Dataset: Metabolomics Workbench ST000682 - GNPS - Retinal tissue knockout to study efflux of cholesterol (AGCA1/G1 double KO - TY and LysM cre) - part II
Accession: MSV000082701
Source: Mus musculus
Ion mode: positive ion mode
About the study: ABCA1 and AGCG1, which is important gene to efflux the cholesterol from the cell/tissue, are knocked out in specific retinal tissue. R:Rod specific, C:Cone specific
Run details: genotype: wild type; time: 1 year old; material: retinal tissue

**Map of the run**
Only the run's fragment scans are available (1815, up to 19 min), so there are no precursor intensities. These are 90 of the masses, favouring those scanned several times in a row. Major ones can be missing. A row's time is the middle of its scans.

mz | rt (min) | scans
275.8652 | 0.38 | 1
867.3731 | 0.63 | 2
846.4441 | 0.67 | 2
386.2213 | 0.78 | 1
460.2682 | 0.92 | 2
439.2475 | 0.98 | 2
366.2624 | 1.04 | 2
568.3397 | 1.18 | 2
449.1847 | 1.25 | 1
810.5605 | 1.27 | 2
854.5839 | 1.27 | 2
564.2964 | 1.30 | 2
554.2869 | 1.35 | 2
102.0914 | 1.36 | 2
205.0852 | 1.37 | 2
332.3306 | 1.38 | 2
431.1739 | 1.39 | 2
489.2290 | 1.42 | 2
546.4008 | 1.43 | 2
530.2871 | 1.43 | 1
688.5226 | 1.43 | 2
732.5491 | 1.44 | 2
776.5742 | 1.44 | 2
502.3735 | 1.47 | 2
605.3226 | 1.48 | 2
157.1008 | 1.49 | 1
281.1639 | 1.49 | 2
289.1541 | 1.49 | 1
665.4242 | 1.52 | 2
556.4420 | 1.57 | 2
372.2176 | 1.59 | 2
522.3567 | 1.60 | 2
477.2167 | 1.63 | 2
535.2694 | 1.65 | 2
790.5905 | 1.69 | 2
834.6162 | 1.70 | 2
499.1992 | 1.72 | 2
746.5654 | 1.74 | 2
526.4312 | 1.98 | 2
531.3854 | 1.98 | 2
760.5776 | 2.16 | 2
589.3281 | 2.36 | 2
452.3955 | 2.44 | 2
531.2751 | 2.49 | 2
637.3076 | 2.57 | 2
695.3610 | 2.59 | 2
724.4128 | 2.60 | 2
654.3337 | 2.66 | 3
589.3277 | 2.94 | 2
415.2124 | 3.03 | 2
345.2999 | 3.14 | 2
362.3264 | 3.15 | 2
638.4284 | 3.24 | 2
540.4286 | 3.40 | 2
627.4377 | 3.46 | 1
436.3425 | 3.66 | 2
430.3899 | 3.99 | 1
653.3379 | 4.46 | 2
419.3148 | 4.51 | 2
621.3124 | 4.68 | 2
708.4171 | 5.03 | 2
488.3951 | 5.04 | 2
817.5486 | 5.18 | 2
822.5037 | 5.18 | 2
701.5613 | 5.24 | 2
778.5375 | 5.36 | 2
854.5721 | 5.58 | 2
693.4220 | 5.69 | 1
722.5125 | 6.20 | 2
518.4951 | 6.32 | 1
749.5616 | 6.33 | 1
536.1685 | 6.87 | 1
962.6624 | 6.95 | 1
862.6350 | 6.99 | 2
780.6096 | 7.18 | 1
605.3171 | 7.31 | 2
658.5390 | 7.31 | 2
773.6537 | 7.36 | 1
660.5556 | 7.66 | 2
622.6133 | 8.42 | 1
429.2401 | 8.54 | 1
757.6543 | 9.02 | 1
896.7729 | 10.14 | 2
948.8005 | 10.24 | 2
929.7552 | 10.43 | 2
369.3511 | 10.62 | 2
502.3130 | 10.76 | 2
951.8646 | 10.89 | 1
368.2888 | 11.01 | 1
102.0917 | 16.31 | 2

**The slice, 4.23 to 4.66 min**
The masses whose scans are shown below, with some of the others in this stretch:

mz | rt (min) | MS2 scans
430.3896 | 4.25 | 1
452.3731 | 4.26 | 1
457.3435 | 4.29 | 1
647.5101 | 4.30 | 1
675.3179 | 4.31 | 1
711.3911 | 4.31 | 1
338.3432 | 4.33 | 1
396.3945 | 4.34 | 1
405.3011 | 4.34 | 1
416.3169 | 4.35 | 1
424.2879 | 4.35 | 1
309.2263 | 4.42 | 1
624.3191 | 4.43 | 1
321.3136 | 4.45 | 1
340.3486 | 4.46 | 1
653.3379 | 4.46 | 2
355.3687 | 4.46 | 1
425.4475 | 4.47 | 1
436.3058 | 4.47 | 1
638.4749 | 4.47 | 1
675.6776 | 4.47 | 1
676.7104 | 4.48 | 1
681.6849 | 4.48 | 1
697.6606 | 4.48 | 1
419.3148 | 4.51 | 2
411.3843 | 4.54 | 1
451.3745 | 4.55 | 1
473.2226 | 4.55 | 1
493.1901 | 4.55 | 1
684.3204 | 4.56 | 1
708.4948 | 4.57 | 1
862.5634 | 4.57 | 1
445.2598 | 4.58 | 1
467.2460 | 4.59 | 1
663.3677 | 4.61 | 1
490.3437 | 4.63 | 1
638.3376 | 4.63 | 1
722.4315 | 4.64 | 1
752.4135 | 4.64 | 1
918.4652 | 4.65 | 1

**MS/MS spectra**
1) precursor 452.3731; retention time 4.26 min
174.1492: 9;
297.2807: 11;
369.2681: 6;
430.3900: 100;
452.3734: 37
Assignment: The ion is C25H51NNaO4+. Another ion of the same compound would help confirm this. Some main peaks are unassigned, so the spectrum may be mixed.

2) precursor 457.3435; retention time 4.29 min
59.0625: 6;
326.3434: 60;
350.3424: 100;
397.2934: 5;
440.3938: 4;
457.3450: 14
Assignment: Tentative composition C28H45N2O3+. Another ion of the same compound would help confirm this.

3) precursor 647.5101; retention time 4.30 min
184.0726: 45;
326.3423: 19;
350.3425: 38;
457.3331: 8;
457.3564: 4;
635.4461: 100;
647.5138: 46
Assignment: Tentative composition C35H72N2O6P+.
Peak assignments: m/z 647.5138 C35H72N2O6P+ precursor | m/z 350.3425 C23H44NO+ | m/z 326.3423 C21H44NO+ | m/z 184.0726 C5H15NO4P+

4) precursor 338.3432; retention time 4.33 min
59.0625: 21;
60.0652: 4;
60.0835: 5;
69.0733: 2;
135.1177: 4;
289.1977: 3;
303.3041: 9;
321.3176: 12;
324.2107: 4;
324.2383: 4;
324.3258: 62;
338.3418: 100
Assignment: Ion C22H44NO+, likely [M+H]+ of C22H43NO; structure open.
Peak assignments: m/z 338.3418 C22H44NO+ precursor | m/z 324.3258 C21H42NO+ | m/z 321.3176 C22H41O+ | m/z 303.3041 C22H39+ | m/z 135.1177 C10H15+

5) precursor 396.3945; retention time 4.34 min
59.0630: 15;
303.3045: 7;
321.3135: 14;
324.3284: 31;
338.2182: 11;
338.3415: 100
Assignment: Ranked ion formulas (unconfirmed): C24H50N3O+ 0.25.

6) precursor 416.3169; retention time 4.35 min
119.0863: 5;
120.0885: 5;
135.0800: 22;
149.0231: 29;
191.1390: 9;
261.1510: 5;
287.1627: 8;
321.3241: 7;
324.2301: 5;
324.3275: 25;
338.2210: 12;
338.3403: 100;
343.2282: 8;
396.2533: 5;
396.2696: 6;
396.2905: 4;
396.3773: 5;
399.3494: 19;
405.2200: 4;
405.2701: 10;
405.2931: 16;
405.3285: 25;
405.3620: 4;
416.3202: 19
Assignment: Tentative composition C26H42NO3+. Some main peaks are unassigned, so the spectrum may be mixed.

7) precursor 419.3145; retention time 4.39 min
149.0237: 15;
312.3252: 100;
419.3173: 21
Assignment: The ion is C26H43O4+. This scan alone may not settle the call. Some main peaks are unassigned, so the spectrum may be mixed.

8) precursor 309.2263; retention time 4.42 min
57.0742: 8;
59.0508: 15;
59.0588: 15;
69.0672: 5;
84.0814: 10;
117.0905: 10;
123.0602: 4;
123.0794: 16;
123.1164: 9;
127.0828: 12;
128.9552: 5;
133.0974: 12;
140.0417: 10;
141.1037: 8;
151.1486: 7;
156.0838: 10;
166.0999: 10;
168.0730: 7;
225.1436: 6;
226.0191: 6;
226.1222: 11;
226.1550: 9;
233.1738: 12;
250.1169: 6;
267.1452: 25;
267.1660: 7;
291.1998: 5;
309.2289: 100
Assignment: Small ions: 151.1486 C11H19+, 84.0814 C5H10N+. Possible markers: 84.0814 (lysine or pipecolate immonium).

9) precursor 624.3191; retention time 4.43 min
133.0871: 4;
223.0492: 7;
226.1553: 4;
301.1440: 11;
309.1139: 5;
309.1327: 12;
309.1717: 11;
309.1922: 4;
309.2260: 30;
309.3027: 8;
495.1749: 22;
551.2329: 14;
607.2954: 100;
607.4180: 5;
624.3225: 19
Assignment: Ranked ion formulas (unconfirmed): C28H50NO14+ 0.15.

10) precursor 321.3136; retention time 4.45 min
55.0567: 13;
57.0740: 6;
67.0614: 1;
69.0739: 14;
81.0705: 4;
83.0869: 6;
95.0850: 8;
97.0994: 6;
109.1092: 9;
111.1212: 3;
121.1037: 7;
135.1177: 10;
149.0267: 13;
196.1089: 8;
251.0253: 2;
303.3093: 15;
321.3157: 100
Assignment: Small ions: 135.1177 C10H15+, 81.0705 C6H9+.

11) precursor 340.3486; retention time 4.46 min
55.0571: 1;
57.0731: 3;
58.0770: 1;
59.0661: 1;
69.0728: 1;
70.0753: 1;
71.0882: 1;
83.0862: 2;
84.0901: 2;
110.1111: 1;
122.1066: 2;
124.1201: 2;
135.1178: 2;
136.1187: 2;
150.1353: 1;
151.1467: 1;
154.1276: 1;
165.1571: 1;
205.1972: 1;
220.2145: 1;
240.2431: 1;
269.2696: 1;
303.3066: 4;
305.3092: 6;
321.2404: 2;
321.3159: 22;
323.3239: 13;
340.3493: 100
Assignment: Small ions: 135.1178 C10H15+, 83.0862 C6H11+.

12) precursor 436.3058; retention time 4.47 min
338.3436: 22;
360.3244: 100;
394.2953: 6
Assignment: Ranked ion formulas (unconfirmed): C25H42NO5+ 0.61.

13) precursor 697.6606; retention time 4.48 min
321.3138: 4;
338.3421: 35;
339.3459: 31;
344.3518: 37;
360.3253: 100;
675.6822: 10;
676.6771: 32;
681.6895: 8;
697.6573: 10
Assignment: Probably FA 22:1 amide, C22H43NO, as [2M+Na]+. Another ion of the same compound would help confirm this.
Peak assignments: m/z 697.6573 C44H86N2NaO2+ precursor | m/z 344.3518 C21H46NO2+ | m/z 338.3421 C22H44NO+

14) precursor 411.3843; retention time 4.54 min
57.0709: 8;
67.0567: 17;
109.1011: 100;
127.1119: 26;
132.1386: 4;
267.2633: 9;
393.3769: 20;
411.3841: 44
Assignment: The ion is C26H51O3+. Class: Fatty Acyls. This scan alone may not settle the call.
Peak assignments: m/z 411.3841 C26H51O3+ precursor | m/z 127.1119 C8H15O+ | m/z 109.1011 C8H13+ | m/z 57.0709 C4H9+

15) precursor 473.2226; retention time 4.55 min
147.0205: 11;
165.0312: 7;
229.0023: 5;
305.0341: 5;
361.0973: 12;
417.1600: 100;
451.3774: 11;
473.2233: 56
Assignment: Ranked ion formulas (unconfirmed): C23H39O6P2+ 0.21. Neutral losses: C4H8 to 417.1600.

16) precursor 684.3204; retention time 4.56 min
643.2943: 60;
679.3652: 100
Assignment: Tentative composition C35H53NNaO7P2+. Another ion of the same compound would help confirm this. Some main peaks are unassigned, so the spectrum may be mixed.

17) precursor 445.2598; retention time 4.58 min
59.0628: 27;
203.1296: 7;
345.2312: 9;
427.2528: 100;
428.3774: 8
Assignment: Ranked ion formulas (unconfirmed): C27H33N4O2+ 0.35.

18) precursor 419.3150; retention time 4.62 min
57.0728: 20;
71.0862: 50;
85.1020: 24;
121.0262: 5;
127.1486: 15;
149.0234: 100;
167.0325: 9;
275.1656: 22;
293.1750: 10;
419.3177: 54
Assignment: The ion is C26H43O4+. Class: Benzene and substituted derivatives.
Peak assignments: m/z 419.3177 C26H43O4+ precursor | m/z 293.1750 C17H25O4+ | m/z 275.1656 C17H23O3+ | m/z 149.0234 C8H5O3+ | m/z 127.1486 C9H19+ | m/z 85.1020 C6H13+ | m/z 71.0862 C5H11+

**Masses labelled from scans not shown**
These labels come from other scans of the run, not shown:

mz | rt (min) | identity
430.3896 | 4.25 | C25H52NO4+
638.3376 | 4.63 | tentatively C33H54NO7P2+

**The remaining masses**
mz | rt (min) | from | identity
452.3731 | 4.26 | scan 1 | probably C25H51NNaO4+ (the spectrum may be mixed)
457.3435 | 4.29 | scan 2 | tentatively C28H45N2O3+
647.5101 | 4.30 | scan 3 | tentatively C35H72N2O6P+
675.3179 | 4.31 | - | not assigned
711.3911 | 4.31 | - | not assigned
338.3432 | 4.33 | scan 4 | probably C22H43NO [M+H]+
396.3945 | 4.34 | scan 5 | not assigned
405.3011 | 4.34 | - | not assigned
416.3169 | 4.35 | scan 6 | tentatively C26H42NO3+ (the spectrum may be mixed)
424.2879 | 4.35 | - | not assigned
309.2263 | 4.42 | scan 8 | not assigned
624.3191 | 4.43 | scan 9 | not assigned
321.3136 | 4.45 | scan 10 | not assigned
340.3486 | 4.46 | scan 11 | not assigned
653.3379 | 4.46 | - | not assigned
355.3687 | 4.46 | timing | probably [M+NH4]+ of the molecule that gives 697.6606 (likely FA 22:1 amide), usually a lab contaminant
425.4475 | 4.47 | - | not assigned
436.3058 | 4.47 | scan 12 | not assigned
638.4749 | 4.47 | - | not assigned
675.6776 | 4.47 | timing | probably [2M+H]+ of the molecule that gives 697.6606 (likely FA 22:1 amide), usually a lab contaminant
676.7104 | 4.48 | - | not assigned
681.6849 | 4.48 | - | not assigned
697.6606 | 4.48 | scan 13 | likely FA 22:1 amide, C22H43NO [2M+Na]+, usually a lab contaminant
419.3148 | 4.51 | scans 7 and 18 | probably C26H43O4+ (the spectrum may be mixed)
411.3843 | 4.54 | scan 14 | probably C26H51O3+
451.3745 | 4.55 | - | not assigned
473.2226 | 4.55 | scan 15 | not assigned
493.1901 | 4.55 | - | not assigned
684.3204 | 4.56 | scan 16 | tentatively C35H53NNaO7P2+ (the spectrum may be mixed)
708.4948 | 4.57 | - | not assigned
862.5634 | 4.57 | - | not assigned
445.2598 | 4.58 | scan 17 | not assigned
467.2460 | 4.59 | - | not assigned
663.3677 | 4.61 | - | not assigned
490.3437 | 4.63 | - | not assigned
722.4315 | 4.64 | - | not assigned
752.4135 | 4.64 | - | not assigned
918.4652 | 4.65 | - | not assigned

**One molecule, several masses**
- At 4.48 min, 3 masses probably come from one molecule, likely FA 22:1 amide (C22H43NO), usually a lab contaminant: 697.6606 [2M+Na]+, 355.3687 [M+NH4]+ and 675.6776 [2M+H]+.